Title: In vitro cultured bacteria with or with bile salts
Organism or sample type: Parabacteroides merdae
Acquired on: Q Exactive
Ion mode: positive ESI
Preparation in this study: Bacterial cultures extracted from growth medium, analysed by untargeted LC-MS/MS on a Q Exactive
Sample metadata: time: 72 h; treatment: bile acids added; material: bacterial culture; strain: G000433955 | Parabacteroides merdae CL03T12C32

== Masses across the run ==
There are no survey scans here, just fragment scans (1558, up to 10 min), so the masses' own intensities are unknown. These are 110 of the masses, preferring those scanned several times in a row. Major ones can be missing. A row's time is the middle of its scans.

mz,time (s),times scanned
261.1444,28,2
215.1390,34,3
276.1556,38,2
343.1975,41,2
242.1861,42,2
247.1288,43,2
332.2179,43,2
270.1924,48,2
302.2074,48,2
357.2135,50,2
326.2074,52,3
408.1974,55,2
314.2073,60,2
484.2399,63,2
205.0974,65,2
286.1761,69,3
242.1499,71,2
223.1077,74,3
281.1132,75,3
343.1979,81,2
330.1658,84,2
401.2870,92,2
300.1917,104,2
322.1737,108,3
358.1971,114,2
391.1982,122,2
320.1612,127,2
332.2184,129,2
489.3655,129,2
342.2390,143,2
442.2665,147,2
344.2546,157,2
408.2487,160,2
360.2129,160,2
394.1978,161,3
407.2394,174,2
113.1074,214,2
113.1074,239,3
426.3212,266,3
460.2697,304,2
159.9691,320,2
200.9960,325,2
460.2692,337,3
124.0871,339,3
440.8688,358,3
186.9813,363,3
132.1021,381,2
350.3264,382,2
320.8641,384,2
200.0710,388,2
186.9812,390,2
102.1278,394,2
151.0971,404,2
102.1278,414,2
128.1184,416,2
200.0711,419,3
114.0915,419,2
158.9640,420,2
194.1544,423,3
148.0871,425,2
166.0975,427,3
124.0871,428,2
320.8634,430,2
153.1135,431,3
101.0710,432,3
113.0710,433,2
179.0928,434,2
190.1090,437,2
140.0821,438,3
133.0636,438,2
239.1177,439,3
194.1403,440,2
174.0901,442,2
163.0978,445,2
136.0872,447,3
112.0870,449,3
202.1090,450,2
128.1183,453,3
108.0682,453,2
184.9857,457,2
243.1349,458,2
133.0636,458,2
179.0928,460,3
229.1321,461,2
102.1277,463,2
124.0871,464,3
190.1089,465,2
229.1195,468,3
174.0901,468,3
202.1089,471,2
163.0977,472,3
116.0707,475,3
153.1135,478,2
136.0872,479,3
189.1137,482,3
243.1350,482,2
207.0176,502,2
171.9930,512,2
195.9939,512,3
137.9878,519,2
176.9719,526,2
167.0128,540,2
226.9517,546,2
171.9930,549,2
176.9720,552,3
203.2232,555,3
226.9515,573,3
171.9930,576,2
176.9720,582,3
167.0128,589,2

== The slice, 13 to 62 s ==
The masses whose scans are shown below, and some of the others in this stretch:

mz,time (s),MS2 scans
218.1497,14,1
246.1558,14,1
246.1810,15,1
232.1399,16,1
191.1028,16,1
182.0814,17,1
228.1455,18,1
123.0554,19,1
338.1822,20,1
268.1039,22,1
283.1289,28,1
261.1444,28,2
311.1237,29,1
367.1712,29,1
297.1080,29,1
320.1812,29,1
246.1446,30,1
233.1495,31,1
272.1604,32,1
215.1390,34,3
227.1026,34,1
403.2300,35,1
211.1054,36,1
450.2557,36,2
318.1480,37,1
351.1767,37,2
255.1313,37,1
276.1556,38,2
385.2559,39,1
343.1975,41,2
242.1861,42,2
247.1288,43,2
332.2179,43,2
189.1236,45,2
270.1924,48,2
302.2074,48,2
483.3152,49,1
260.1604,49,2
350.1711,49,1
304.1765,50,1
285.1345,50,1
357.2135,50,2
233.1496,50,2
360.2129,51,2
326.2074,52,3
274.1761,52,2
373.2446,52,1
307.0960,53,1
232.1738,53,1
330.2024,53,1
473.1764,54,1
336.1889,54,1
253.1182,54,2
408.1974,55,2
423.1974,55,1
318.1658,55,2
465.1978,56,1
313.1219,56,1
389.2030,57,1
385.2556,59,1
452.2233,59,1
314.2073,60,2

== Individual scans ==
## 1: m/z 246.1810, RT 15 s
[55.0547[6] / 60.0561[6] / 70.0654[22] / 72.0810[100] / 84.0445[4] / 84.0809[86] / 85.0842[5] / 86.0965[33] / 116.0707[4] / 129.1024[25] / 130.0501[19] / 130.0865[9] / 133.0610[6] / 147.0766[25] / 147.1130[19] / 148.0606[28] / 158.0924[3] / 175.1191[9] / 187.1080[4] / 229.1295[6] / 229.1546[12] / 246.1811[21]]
C11H24N3O3+; most likely C11H23N3O3 as [M+H]+. No structure assigned. Class: Carboxylic acids and derivatives.
Annotated peaks:
- m/z 246.1811 C11H24N3O3+ precursor
- m/z 229.1546 C11H21N2O3+
- m/z 147.1130 C6H15N2O2+
- m/z 147.0766 C5H11N2O3+
- m/z 133.0610 C4H9N2O3+
- m/z 130.0865 C6H12NO2+
- m/z 130.0501 C5H8NO3+
- m/z 129.1024 C6H13N2O+
- m/z 86.0965 C5H12N+
- m/z 84.0809 C5H10N+
- m/z 84.0445 C4H6NO+
- m/z 72.0810 C4H10N+
- m/z 70.0654 C4H8N+
- m/z 55.0547 C4H7+
Structure candidates for C11H23N3O3 [M+H]+, most likely first:
- Valyllysine, CC(C)C(N)C(=O)NC(CCCCN)C(=O)O: 0.39
- Lysylvaline, CC(C)C(NC(=O)C(N)CCCCN)C(=O)O: 0.05
- other: 0.56

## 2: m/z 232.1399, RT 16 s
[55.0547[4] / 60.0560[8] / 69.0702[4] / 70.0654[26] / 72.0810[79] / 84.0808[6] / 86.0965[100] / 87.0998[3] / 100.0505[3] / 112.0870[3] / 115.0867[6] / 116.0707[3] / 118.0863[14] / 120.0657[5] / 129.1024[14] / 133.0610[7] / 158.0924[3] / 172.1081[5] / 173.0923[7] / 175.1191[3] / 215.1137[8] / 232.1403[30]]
C8H18N5O3+; most likely C8H17N5O3 as [M+H]+. No structure assigned. Class: Carboxylic acids and derivatives.
Annotated peaks:
- m/z 232.1403 C8H18N5O3+ precursor
- m/z 215.1137 C8H15N4O3+
- m/z 173.0923 C7H13N2O3+
- m/z 172.1081 C7H14N3O2+
- m/z 133.0610 C4H9N2O3+
- m/z 129.1024 C6H13N2O+
- m/z 120.0657 C4H10NO3+
- m/z 118.0863 C5H12NO2+
- m/z 115.0867 C5H11N2O+
- m/z 86.0965 C5H12N+
- m/z 84.0808 C5H10N+
- m/z 72.0810 C4H10N+
- m/z 70.0654 C4H8N+
- m/z 69.0702 C5H9+
- m/z 55.0547 C4H7+
Structure candidates for C8H17N5O3 [M+H]+, most likely first:
- Gly-Arg, N=C(N)NCCCC(NC(=O)CN)C(=O)O: 0.33
- Arginylglycine, N=C(N)NCCCC(N)C(=O)NCC(=O)O: 0.07
- other: 0.60

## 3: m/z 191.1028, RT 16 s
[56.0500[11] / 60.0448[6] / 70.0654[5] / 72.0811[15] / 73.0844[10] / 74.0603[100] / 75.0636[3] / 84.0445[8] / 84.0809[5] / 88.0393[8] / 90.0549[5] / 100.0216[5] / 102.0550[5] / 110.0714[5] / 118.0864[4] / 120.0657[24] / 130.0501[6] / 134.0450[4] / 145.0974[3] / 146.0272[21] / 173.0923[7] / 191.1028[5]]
C7H15N2O4+; most likely C7H14N2O4 as [M+H]+. No structure assigned. Class: Carboxylic acids and derivatives.
Annotated peaks:
- m/z 191.1028 C7H15N2O4+ precursor
- m/z 173.0923 C7H13N2O3+
- m/z 134.0450 C4H8NO4+
- m/z 130.0501 C5H8NO3+
- m/z 120.0657 C4H10NO3+
- m/z 102.0550 C4H8NO2+
- m/z 90.0549 C3H8NO2+
- m/z 88.0393 C3H6NO2+
- m/z 84.0809 C5H10N+
- m/z 84.0445 C4H6NO+
- m/z 74.0603 C3H8NO+
- m/z 72.0811 C4H10N+
- m/z 70.0654 C4H8N+
- m/z 60.0448 C2H6NO+
- m/z 56.0500 C3H6N+
Structure candidates for C7H14N2O4 [M+H]+, most likely first:
- alanyl-threonine, CC(N)C(=O)NC(C(=O)O)C(C)O: 0.41
- other: 0.59

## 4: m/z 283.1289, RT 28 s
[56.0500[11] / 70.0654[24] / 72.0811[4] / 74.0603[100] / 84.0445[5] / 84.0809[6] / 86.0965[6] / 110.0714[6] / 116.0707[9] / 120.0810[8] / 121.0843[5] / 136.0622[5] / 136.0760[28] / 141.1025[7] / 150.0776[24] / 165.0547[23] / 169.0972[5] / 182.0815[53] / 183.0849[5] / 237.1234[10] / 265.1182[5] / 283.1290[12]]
Ion formula C13H19N2O5+; adduct and structure open.
Annotated peaks:
- m/z 283.1290 C13H19N2O5+ precursor
- m/z 265.1182 C13H17N2O4+
- m/z 237.1234 C12H17N2O3+
- m/z 182.0815 C9H12NO3+
- m/z 169.0972 C8H13N2O2+
- m/z 165.0547 C9H9O3+
- m/z 141.1025 C7H13N2O+
- m/z 136.0760 C8H10NO+
- m/z 120.0810 C8H10N+
- m/z 116.0707 C5H10NO2+
- m/z 86.0965 C5H12N+
- m/z 84.0809 C5H10N+
- m/z 84.0445 C4H6NO+
- m/z 74.0603 C3H8NO+
- m/z 72.0811 C4H10N+
- m/z 70.0654 C4H8N+
- m/z 56.0500 C3H6N+

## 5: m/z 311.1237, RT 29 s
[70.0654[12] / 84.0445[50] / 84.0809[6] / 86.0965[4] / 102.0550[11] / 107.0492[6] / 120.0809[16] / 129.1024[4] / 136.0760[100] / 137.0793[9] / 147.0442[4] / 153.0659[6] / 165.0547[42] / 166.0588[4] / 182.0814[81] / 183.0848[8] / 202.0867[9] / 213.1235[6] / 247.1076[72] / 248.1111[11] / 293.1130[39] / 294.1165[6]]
alpha-Glutamyl-Tyrosine, C14H18N2O6, [M+H]+, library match (level 2). SMILES NC(CCC(=O)O)C(=O)NC(Cc1ccc(O)cc1)C(=O)O.
Annotated peaks:
- m/z 293.1130 C14H17N2O5+
- m/z 247.1076 C13H15N2O3+
- m/z 213.1235 C10H17N2O3+
- m/z 202.0867 C12H12NO2+
- m/z 182.0814 C9H12NO3+
- m/z 165.0547 C9H9O3+
- m/z 153.0659 C7H9N2O2+
- m/z 147.0442 C9H7O2+
- m/z 136.0760 C8H10NO+ tyrosine immonium
- m/z 129.1024 C6H13N2O+
- m/z 120.0809 C8H10N+ phenylalanine immonium
- m/z 107.0492 C7H7O+ hydroxybenzyl
- m/z 102.0550 C4H8NO2+
- m/z 86.0965 C5H12N+
- m/z 84.0809 C5H10N+
- m/z 84.0445 C4H6NO+

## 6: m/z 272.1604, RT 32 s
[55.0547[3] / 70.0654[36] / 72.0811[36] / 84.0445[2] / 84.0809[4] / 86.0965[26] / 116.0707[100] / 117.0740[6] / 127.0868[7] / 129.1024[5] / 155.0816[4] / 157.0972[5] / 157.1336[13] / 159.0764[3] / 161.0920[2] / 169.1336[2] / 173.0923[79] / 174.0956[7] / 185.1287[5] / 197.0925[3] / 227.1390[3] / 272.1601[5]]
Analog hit: H-Gly-Gly-Pro-OH | NCC(=O)NCC(=O)N1CCCC1C(=O)O | [M+H]+ | delta +42.0470 | +C3H6. Likely C12H21N3O4, observed as [M+H]+. The link is tentative.
Annotated peaks:
- m/z 272.1601 C12H22N3O4+ precursor
- m/z 227.1390 C11H19N2O3+
- m/z 173.0923 C7H13N2O3+
- m/z 169.1336 C9H17N2O+
- m/z 157.0972 C7H13N2O2+
- m/z 155.0816 C7H11N2O2+
- m/z 129.1024 C6H13N2O+
- m/z 127.0868 C6H11N2O+
- m/z 116.0707 C5H10NO2+
- m/z 70.0654 C4H8N+

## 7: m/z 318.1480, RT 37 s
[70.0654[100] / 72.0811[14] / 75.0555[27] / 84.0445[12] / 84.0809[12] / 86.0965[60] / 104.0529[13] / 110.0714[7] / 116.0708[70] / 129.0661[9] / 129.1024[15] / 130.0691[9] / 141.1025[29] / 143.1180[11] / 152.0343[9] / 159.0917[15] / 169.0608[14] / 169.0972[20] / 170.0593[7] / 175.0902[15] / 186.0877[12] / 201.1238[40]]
C13H24N3O4S+; most likely C13H23N3O4S as [M+H]+. No structure assigned.
Annotated peaks:
- m/z 201.1238 C9H17N2O3+
- m/z 186.0877 C7H12N3O3+
- m/z 175.0902 C7H15N2OS+
- m/z 169.0972 C8H13N2O2+
- m/z 169.0608 C7H9N2O3+
- m/z 159.0917 C10H11N2+
- m/z 152.0343 C7H6NO3+
- m/z 143.1180 C7H15N2O+
- m/z 141.1025 C7H13N2O+
- m/z 130.0691 C6H12NS+
- m/z 129.1024 C6H13N2O+
- m/z 129.0661 C5H9N2O2+
- m/z 116.0708 C5H10NO2+
- m/z 110.0714 C5H8N3+
- m/z 104.0529 C4H10NS+
- m/z 86.0965 C5H12N+
- m/z 84.0809 C5H10N+
- m/z 84.0445 C4H6NO+
- m/z 75.0555 C2H7N2O+
- m/z 72.0811 C4H10N+
- m/z 70.0654 C4H8N+
Structure candidates for C13H23N3O4S [M+H]+, most likely first:
- Pro-Ala-Met, CSCCC(NC(=O)C(C)NC(=O)C1CCCN1)C(=O)O: 0.54
- other: 0.46

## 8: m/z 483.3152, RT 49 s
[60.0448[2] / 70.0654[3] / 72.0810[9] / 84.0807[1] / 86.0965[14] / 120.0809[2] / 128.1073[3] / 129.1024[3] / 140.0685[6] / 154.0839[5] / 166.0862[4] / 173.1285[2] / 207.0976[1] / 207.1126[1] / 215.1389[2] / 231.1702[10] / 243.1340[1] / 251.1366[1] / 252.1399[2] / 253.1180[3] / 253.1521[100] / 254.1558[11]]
Ion formula probably C22H44N4NaO6+.
Annotated peaks:
- m/z 253.1521 C11H22N2NaO3+
- m/z 231.1702 C11H23N2O3+
- m/z 166.0862 C9H12NO2+
- m/z 154.0839 C6H13NNaO2+
- m/z 140.0685 C5H11NNaO2+
- m/z 86.0965 C5H12N+
- m/z 72.0810 C4H10N+

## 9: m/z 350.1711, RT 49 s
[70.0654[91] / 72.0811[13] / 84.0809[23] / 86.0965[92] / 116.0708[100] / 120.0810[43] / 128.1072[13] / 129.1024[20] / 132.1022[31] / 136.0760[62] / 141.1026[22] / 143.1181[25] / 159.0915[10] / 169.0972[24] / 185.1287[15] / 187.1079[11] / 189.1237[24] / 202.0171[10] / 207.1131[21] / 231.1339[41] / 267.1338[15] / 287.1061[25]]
[M+H]+ of C17H23N3O5; a weak lead is Ala-Tyr-Pro, CC(N)C(=O)NC(Cc1ccc(O)cc1)C(=O)N1CCCC1C(=O)O or something close to it.
Annotated peaks:
- m/z 267.1338 C13H19N2O4+
- m/z 231.1339 C10H19N2O4+
- m/z 207.1131 C11H15N2O2+
- m/z 189.1237 C8H17N2O3+
- m/z 187.1079 C8H15N2O3+
- m/z 185.1287 C9H17N2O2+
- m/z 169.0972 C8H13N2O2+
- m/z 159.0915 C10H11N2+
- m/z 143.1181 C7H15N2O+
- m/z 141.1026 C7H13N2O+
- m/z 136.0760 C8H10NO+
- m/z 132.1022 C6H14NO2+
- m/z 129.1024 C6H13N2O+
- m/z 128.1072 C7H14NO+
- m/z 120.0810 C8H10N+
- m/z 116.0708 C5H10NO2+
- m/z 86.0965 C5H12N+
- m/z 84.0809 C5H10N+
- m/z 72.0811 C4H10N+
- m/z 70.0654 C4H8N+
Structure candidates for C17H23N3O5 [M+H]+, most likely first:
- Ala-Tyr-Pro, CC(N)C(=O)NC(Cc1ccc(O)cc1)C(=O)N1CCCC1C(=O)O: 0.11
- Tyr-Ala-Pro, CC(NC(=O)C(N)Cc1ccc(O)cc1)C(=O)N1CCCC1C(=O)O: 0.09
- other: 0.80

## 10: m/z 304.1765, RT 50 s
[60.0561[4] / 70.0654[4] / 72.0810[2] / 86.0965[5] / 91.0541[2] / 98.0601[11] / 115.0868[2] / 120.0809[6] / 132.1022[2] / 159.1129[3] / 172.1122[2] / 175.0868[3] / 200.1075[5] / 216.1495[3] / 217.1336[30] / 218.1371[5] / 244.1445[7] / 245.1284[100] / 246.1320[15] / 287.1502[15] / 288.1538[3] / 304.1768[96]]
[M+H]+ of C15H21N5O2; probably N=C(N)NCCCC1NC(=O)C(Cc2ccccc2)NC1=O or a near isomer.
Annotated peaks:
- m/z 304.1768 C15H22N5O2+ precursor
- m/z 287.1502 C15H19N4O2+
- m/z 245.1284 C14H17N2O2+
- m/z 244.1445 C14H18N3O+
- m/z 217.1336 C13H17N2O+
- m/z 200.1075 C13H14NO+
- m/z 120.0809 C8H10N+
- m/z 98.0601 C5H8NO+
- m/z 86.0965 C5H12N+

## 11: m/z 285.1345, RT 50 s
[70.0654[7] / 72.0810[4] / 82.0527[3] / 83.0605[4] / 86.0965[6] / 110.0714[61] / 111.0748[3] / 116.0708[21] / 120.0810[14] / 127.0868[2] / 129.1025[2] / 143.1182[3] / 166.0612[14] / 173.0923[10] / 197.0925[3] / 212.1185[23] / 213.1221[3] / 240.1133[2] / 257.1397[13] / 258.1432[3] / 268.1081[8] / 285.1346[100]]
Ion formula probably C15H17N4O2+.
Annotated peaks:
- m/z 285.1346 C15H17N4O2+ precursor
- m/z 268.1081 C15H14N3O2+
- m/z 257.1397 C14H17N4O+
- m/z 212.1185 C13H14N3+
- m/z 166.0612 C7H8N3O2+
- m/z 120.0810 C8H10N+
- m/z 116.0708 C5H10NO2+
- m/z 110.0714 C5H8N3+
- m/z 86.0965 C5H12N+
- m/z 83.0605 C4H7N2+
- m/z 72.0810 C4H10N+
- m/z 70.0654 C4H8N+

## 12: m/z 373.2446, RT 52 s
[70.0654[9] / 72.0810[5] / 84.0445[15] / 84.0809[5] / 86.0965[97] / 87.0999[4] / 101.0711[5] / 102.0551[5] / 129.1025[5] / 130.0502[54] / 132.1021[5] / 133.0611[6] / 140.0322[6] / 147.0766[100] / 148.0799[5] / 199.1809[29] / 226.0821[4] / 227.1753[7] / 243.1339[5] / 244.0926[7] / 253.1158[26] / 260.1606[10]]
C17H33N4O5+; most likely C17H32N4O5 as [M+H]+. No structure assigned.
Annotated peaks:
- m/z 260.1606 C11H22N3O4+
- m/z 244.0926 C9H14N3O5+
- m/z 243.1339 C11H19N2O4+
- m/z 227.1753 C12H23N2O2+
- m/z 199.1809 C11H23N2O+
- m/z 147.0766 C5H11N2O3+
- m/z 133.0611 C4H9N2O3+
- m/z 132.1021 C6H14NO2+
- m/z 130.0502 C5H8NO3+
- m/z 129.1025 C6H13N2O+
- m/z 102.0551 C4H8NO2+
- m/z 101.0711 C4H9N2O+
- m/z 86.0965 C5H12N+
- m/z 84.0809 C5H10N+
- m/z 84.0445 C4H6NO+
- m/z 72.0810 C4H10N+
- m/z 70.0654 C4H8N+
Structure candidates for C17H32N4O5 [M+H]+, most likely first:
- Leu-Leu-Gln, CC(C)CC(N)C(=O)NC(CC(C)C)C(=O)NC(CCC(N)=O)C(=O)O: 0.12
- Ile-Ile-Gln, CCC(C)C(N)C(=O)NC(C(=O)NC(CCC(N)=O)C(=O)O)C(C)CC: 0.09
- Leu-Ile-Gln, CCC(C)C(NC(=O)C(N)CC(C)C)C(=O)NC(CCC(N)=O)C(=O)O: 0.08
- Ile-Leu-Gln, CCC(C)C(N)C(=O)NC(CC(C)C)C(=O)NC(CCC(N)=O)C(=O)O: 0.07
- other: 0.64

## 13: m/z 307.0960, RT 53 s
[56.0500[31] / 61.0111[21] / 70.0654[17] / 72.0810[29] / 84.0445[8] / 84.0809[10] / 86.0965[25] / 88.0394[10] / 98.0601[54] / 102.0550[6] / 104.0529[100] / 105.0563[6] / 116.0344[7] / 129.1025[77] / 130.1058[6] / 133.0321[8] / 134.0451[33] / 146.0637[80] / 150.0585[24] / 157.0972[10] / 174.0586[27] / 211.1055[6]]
C11H19N2O6S+; most likely C11H18N2O6S as [M+H]+. No structure assigned.
Annotated peaks:
- m/z 174.0586 C7H12NO2S+
- m/z 157.0972 C7H13N2O2+
- m/z 150.0585 C5H12NO2S+
- m/z 146.0637 C6H12NOS+
- m/z 134.0451 C4H8NO4+
- m/z 133.0321 C5H9O2S+
- m/z 129.1025 C6H13N2O+
- m/z 116.0344 C4H6NO3+
- m/z 104.0529 C4H10NS+
- m/z 102.0550 C4H8NO2+
- m/z 98.0601 C5H8NO+
- m/z 88.0394 C3H6NO2+
- m/z 86.0965 C5H12N+
- m/z 84.0809 C5H10N+
- m/z 84.0445 C4H6NO+
- m/z 72.0810 C4H10N+
- m/z 70.0654 C4H8N+
- m/z 61.0111 C2H5S+
- m/z 56.0500 C3H6N+
Structure candidates for C11H18N2O6S [M+H]+, most likely first:
- CSCCC(NC(C)=O)C(=O)NC(CC(=O)O)C(=O)O (in silico): 0.19
- other: 0.81

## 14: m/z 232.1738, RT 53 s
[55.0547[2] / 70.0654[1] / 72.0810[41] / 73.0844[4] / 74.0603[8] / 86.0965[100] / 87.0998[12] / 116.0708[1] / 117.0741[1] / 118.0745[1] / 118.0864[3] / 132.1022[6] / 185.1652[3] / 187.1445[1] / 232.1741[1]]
Ion formula probably C11H23N2O3+. What was isolated is the M+1 isotope of that ion.

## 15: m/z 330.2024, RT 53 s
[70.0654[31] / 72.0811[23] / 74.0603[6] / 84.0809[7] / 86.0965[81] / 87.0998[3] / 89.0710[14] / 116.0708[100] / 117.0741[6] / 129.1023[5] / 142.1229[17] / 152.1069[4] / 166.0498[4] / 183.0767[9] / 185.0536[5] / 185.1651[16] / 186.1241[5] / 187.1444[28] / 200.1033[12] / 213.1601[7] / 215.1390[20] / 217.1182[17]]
[M+H]+ of C15H27N3O5; a weak lead is Ile-Thr-Pro, CCC(C)C(N)C(=O)NC(C(=O)N1CCCC1C(=O)O)C(C)O or something close to it.
Annotated peaks:
- m/z 217.1182 C9H17N2O4+
- m/z 215.1390 C10H19N2O3+
- m/z 213.1601 C11H21N2O2+
- m/z 200.1033 C8H14N3O3+
- m/z 187.1444 C9H19N2O2+
- m/z 186.1241 C8H16N3O2+
- m/z 185.1651 C10H21N2O+
- m/z 183.0767 C8H11N2O3+
- m/z 166.0498 C8H8NO3+
- m/z 152.1069 C9H14NO+
- m/z 142.1229 C8H16NO+
- m/z 129.1023 C6H13N2O+
- m/z 116.0708 C5H10NO2+
- m/z 89.0710 C3H9N2O+
- m/z 86.0965 C5H12N+
- m/z 84.0809 C5H10N+
- m/z 74.0603 C3H8NO+
- m/z 72.0811 C4H10N+
- m/z 70.0654 C4H8N+
Structure candidates for C15H27N3O5 [M+H]+, most likely first:
- Ile-Thr-Pro, CCC(C)C(N)C(=O)NC(C(=O)N1CCCC1C(=O)O)C(C)O: 0.09
- Leu-Thr-Pro, CC(C)CC(N)C(=O)NC(C(=O)N1CCCC1C(=O)O)C(C)O: 0.07
- other: 0.84

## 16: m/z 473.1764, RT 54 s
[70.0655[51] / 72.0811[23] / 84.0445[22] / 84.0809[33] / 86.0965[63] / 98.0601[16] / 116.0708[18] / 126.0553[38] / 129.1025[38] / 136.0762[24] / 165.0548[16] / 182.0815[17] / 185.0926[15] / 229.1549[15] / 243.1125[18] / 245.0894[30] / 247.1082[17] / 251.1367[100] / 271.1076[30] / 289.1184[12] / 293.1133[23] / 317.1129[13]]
Precursor loses C6H12O6 to 293.1133. Candidate ion formulas, none certain: C20H29N2O11+ 0.67. Assuming C20H29N2O11+: fragment formulas: 293.1133 C14H17N2O5+, 289.1184 C15H17N2O4+, 247.1082 C13H15N2O3+, 243.1125 C14H15N2O2+, 229.1549 C11H21N2O3+, 185.0926 C8H13N2O3+, 182.0815 C9H12NO3+, 165.0548 C9H9O3+, 136.0762 C8H10NO+, 129.1025 C6H13N2O+, 126.0553 C6H8NO2+, 116.0708 C5H10NO2+, 98.0601 C5H8NO+, 86.0965 C5H12N+, 84.0809 C5H10N+, 84.0445 C4H6NO+, 72.0811 C4H10N+, 70.0655 C4H8N+.

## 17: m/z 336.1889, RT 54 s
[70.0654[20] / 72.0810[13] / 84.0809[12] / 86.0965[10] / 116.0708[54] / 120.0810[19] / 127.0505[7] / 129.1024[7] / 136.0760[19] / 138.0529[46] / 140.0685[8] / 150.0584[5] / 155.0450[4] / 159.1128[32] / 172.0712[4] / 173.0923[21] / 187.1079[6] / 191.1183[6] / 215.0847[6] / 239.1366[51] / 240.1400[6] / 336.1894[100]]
[M+Na]+ of C15H27N3O4; a weak lead is Val-Val-Pro, CC(C)C(N)C(=O)NC(C(=O)N1CCCC1C(=O)O)C(C)C or something close to it.
Annotated peaks:
- m/z 336.1894 C15H27N3NaO4+ precursor
- m/z 239.1366 C10H20N2NaO3+
- m/z 191.1183 C11H15N2O+
- m/z 187.1079 C8H15N2O3+
- m/z 173.0923 C7H13N2O3+
- m/z 172.0712 C6H10N3O3+
- m/z 159.1128 C7H15N2O2+
- m/z 155.0450 C6H7N2O3+
- m/z 140.0685 C5H11NNaO2+
- m/z 138.0529 C5H9NNaO2+
- m/z 136.0760 C8H10NO+
- m/z 129.1024 C6H13N2O+
- m/z 127.0505 C5H7N2O2+
- m/z 120.0810 C8H10N+
- m/z 116.0708 C5H10NO2+
- m/z 86.0965 C5H12N+
- m/z 84.0809 C5H10N+
- m/z 72.0810 C4H10N+
- m/z 70.0654 C4H8N+
Structure candidates for C15H27N3O4 [M+Na]+, most likely first:
- Val-Val-Pro, CC(C)C(N)C(=O)NC(C(=O)N1CCCC1C(=O)O)C(C)C: 0.35
- other: 0.65

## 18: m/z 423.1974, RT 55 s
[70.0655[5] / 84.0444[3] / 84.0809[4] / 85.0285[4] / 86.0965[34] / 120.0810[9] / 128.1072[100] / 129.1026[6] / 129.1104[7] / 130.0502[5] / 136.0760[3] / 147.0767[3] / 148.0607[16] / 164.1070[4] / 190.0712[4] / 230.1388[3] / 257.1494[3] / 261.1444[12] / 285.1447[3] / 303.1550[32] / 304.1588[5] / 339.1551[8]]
[M+H]+ of C17H30N2O10; a weak lead is N-Fructosyl isoleucylglutamate, CCC(C)C(NCC1(O)OCC(O)C(O)C1O)C(=O)NC(CCC(=O)O)C(=O)O or something close to it.
Annotated peaks:
- m/z 339.1551 C16H23N2O6+
- m/z 303.1550 C13H23N2O6+
- m/z 261.1444 C11H21N2O5+
- m/z 164.1070 C10H14NO+
- m/z 148.0607 C5H10NO4+
- m/z 130.0502 C5H8NO3+
- m/z 129.1026 C6H13N2O+
- m/z 128.1072 C7H14NO+
- m/z 120.0810 C8H10N+
- m/z 86.0965 C5H12N+
- m/z 85.0285 C4H5O2+
- m/z 70.0655 C4H8N+
Structure candidates for C17H30N2O10 [M+H]+, most likely first:
- N-Fructosyl isoleucylglutamate, CCC(C)C(NCC1(O)OCC(O)C(O)C1O)C(=O)NC(CCC(=O)O)C(=O)O: 0.17
- other: 0.83

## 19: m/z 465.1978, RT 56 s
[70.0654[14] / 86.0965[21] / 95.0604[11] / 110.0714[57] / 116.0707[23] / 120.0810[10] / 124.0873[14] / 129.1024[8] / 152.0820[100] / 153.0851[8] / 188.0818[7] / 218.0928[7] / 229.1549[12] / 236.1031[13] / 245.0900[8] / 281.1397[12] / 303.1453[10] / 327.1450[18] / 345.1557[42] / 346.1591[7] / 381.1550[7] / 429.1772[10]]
C21H29N4O8+; most likely C21H28N4O8 as [M+H]+. No structure assigned.
Annotated peaks:
- m/z 429.1772 C21H25N4O6+
- m/z 303.1453 C15H19N4O3+
- m/z 281.1397 C16H17N4O+
- m/z 236.1031 C11H14N3O3+
- m/z 229.1549 C11H21N2O3+
- m/z 218.0928 C11H12N3O2+
- m/z 188.0818 C10H10N3O+
- m/z 152.0820 C7H10N3O+
- m/z 129.1024 C6H13N2O+
- m/z 124.0873 C6H10N3+
- m/z 120.0810 C8H10N+
- m/z 116.0707 C5H10NO2+
- m/z 110.0714 C5H8N3+
- m/z 95.0604 C5H7N2+
- m/z 86.0965 C5H12N+
- m/z 70.0654 C4H8N+

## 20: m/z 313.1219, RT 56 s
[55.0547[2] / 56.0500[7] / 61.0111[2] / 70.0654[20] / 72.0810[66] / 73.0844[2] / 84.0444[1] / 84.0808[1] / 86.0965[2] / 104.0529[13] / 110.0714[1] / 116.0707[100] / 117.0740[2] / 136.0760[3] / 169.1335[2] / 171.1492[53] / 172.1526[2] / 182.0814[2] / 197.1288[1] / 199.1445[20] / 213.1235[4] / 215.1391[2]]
[M+H]+ of C14H20N2O4S; a weak lead is Methionyl-tyrosine, CSCCC(N)C(=O)NC(Cc1ccc(O)cc1)C(=O)O or something close to it. A better scan would help confirm this.
Annotated peaks:
- m/z 199.1445 C10H19N2O2+
- m/z 116.0707 C5H10NO2+
- m/z 104.0529 C4H10NS+
- m/z 72.0810 C4H10N+
- m/z 70.0654 C4H8N+
- m/z 56.0500 C3H6N+

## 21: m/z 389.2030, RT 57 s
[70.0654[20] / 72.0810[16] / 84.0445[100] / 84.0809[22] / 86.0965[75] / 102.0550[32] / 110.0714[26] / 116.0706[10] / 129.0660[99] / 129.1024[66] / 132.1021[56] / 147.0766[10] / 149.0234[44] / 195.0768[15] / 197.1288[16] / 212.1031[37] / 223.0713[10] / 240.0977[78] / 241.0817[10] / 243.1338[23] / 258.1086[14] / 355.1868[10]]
C16H29N4O7+; most likely C16H28N4O7 as [M+H]+. No structure assigned.
Annotated peaks:
- m/z 258.1086 C10H16N3O5+
- m/z 243.1338 C11H19N2O4+
- m/z 241.0817 C10H13N2O5+
- m/z 240.0977 C10H14N3O4+
- m/z 212.1031 C9H14N3O3+
- m/z 197.1288 C10H17N2O2+
- m/z 195.0768 C9H11N2O3+
- m/z 149.0234 C8H5O3+
- m/z 147.0766 C5H11N2O3+
- m/z 132.1021 C6H14NO2+
- m/z 129.1024 C6H13N2O+
- m/z 129.0660 C5H9N2O2+
- m/z 116.0706 C5H10NO2+
- m/z 110.0714 C5H8N3+
- m/z 102.0550 C4H8NO2+
- m/z 86.0965 C5H12N+
- m/z 84.0809 C5H10N+
- m/z 84.0445 C4H6NO+
- m/z 72.0810 C4H10N+
- m/z 70.0654 C4H8N+
Structure candidates for C16H28N4O7 [M+H]+, most likely first:
- Gln-Glu-Ile, CCC(C)C(NC(=O)C(CCC(=O)O)NC(=O)C(N)CCC(N)=O)C(=O)O: 0.07
- Gln-Glu-Leu, CC(C)CC(NC(=O)C(CCC(=O)O)NC(=O)C(N)CCC(N)=O)C(=O)O: 0.06
- Glu-Gln-Leu, CC(C)CC(NC(=O)C(CCC(N)=O)NC(=O)C(N)CCC(=O)O)C(=O)O: 0.03
- other: 0.84

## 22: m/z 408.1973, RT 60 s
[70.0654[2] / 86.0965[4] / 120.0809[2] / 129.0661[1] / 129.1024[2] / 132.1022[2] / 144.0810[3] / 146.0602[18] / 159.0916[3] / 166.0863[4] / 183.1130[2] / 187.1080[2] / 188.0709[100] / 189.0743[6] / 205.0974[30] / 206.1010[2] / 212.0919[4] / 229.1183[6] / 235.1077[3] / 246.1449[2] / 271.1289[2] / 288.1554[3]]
C16H30N3O9+; most likely C16H29N3O9 as [M+H]+. No structure assigned. A better scan would help confirm this.
Annotated peaks:
- m/z 229.1183 C10H17N2O4+
- m/z 212.0919 C10H14NO4+
- m/z 205.0974 C11H13N2O2+
- m/z 188.0709 C11H10NO2+
- m/z 146.0602 C9H8NO+
- m/z 86.0965 C5H12N+
Structure candidates for C16H29N3O9 [M+H]+, most likely first:
- CC(C)CC(NC(=O)C(N)CC(=O)NC1OC(CO)C(O)C(O)C1O)C(=O)O (in silico): 0.09
- CCC(C)C(NC(=O)C(N)CC(=O)NC1OC(CO)C(O)C(O)C1O)C(=O)O (in silico): 0.03
- other: 0.88

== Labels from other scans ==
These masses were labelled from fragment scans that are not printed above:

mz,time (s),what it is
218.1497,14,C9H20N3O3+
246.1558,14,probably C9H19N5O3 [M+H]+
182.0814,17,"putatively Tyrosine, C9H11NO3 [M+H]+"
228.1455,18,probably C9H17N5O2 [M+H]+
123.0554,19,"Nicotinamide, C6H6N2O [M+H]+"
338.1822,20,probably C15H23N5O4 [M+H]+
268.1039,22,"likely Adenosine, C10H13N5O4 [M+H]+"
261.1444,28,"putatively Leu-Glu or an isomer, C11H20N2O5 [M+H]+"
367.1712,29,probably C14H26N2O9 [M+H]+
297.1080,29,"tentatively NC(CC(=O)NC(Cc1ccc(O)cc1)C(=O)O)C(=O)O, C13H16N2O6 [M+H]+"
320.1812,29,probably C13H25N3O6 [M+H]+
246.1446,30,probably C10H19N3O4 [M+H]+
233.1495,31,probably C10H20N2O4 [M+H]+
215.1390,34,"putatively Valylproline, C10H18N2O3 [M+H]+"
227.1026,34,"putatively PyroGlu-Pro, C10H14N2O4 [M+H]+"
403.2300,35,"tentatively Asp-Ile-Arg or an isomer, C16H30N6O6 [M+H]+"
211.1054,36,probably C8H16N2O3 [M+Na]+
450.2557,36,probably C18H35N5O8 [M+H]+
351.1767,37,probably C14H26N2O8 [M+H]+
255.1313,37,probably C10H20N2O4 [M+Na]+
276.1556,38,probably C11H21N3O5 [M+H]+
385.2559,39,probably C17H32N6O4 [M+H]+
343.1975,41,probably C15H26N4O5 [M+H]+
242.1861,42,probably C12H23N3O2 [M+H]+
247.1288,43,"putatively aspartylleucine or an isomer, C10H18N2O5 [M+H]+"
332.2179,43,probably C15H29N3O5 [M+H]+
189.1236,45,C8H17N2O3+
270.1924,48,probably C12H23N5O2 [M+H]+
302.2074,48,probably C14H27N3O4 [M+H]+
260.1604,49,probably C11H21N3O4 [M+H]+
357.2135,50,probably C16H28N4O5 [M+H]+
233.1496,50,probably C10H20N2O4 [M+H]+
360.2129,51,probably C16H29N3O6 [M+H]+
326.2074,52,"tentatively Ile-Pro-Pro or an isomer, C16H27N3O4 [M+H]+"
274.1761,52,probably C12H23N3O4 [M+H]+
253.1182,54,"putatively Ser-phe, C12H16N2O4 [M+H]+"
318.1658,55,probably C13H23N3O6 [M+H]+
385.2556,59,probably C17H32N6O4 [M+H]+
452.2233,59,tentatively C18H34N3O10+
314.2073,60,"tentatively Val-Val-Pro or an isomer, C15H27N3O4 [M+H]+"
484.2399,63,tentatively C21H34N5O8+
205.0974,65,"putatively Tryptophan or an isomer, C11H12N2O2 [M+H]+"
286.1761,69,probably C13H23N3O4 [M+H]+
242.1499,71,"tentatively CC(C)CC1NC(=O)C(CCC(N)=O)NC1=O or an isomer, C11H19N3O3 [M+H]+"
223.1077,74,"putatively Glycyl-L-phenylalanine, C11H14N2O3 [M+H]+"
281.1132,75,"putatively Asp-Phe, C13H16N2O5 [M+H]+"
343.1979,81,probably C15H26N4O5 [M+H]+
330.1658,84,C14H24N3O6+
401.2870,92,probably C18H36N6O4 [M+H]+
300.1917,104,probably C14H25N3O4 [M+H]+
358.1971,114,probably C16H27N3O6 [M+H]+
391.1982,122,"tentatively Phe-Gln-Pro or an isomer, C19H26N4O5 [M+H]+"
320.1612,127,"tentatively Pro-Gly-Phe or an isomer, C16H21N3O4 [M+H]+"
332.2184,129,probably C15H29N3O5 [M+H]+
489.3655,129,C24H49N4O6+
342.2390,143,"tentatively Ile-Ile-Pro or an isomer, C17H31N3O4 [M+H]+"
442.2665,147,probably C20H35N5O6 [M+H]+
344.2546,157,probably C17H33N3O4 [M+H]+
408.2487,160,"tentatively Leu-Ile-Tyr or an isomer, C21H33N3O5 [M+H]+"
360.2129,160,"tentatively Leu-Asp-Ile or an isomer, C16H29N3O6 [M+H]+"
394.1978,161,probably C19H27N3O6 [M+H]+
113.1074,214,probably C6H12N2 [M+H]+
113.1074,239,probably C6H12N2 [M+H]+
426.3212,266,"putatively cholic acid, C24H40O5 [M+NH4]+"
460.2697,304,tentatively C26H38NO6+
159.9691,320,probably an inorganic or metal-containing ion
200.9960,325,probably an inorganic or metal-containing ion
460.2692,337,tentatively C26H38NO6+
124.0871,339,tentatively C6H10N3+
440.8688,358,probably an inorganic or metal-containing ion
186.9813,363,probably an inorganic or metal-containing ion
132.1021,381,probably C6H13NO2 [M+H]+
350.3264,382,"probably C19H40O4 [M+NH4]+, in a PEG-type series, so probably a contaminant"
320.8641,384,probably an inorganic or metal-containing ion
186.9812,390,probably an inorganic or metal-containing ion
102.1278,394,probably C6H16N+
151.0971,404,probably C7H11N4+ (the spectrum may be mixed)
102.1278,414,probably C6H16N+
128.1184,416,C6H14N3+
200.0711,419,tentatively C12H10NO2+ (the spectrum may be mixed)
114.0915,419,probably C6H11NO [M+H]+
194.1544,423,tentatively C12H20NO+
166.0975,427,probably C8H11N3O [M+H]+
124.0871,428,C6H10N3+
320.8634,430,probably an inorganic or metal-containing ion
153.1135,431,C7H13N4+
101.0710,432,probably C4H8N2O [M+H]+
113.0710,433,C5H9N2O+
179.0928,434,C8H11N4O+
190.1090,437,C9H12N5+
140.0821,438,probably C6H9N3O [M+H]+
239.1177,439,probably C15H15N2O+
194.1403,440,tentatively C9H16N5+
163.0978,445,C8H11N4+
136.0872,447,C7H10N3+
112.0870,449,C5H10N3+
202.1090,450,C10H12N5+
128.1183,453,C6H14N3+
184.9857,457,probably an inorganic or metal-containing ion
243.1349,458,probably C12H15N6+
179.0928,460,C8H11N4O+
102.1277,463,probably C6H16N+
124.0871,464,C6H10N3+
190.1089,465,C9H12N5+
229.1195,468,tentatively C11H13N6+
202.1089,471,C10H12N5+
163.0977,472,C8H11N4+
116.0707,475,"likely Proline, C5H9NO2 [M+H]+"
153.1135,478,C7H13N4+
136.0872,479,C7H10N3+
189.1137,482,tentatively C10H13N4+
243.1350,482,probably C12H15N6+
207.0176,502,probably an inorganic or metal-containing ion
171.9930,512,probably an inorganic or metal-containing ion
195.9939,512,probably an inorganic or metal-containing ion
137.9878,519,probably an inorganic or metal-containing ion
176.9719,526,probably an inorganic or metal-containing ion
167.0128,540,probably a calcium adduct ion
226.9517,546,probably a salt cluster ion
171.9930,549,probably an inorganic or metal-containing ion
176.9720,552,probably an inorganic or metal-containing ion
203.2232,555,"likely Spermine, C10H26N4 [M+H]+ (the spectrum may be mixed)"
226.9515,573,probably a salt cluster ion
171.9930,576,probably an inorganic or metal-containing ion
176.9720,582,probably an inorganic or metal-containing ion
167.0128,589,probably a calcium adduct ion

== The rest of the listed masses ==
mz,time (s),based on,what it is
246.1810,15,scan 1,probably C11H23N3O3 [M+H]+
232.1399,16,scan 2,probably C8H17N5O3 [M+H]+
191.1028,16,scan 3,probably C7H14N2O4 [M+H]+
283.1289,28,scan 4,C13H19N2O5+
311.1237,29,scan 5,"putatively alpha-Glutamyl-Tyrosine, C14H18N2O6 [M+H]+"
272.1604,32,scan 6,probably C12H21N3O4 [M+H]+
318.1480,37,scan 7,probably C13H23N3O4S [M+H]+
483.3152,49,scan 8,tentatively C22H44N4NaO6+
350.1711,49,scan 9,"tentatively Ala-Tyr-Pro or an isomer, C17H23N3O5 [M+H]+"
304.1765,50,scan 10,"likely N=C(N)NCCCC1NC(=O)C(Cc2ccccc2)NC1=O or an isomer, C15H21N5O2 [M+H]+"
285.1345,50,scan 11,tentatively C15H17N4O2+
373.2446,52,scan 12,probably C17H32N4O5 [M+H]+
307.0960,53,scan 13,probably C11H18N2O6S [M+H]+
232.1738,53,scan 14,perhaps an isotope peak of C11H23N2O3+
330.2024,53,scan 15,"tentatively Ile-Thr-Pro or an isomer, C15H27N3O5 [M+H]+"
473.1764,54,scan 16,unassigned
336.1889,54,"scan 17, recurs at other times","tentatively Val-Val-Pro or an isomer, C15H27N3O4 [M+Na]+ (perhaps background, or a peak's tail)"
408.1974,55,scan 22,probably C16H29N3O9 [M+H]+
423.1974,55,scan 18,"tentatively N-Fructosyl isoleucylglutamate or an isomer, C17H30N2O10 [M+H]+"
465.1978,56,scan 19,probably C21H28N4O8 [M+H]+
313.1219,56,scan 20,"tentatively Methionyl-tyrosine or an isomer, C14H20N2O4S [M+H]+"
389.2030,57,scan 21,probably C16H28N4O7 [M+H]+
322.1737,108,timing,probably [M+Na]+ of the molecule that gives 300.1917 (C14H25N3O4)
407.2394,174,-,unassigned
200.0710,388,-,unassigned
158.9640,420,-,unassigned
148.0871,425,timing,probably [M+H-H2O]+ of the molecule that gives 166.0975 (C8H11N3O)
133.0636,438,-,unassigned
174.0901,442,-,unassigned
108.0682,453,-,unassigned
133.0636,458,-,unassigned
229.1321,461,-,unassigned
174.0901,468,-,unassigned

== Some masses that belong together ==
- At 104 s, 2 masses probably come from one molecule, C14H25N3O4: 300.1917 [M+H]+ and 322.1737 [M+Na]+.
- At 427 s, 2 masses probably come from one molecule, C8H11N3O: 166.0975 [M+H]+ and 148.0871 [M+H-H2O]+.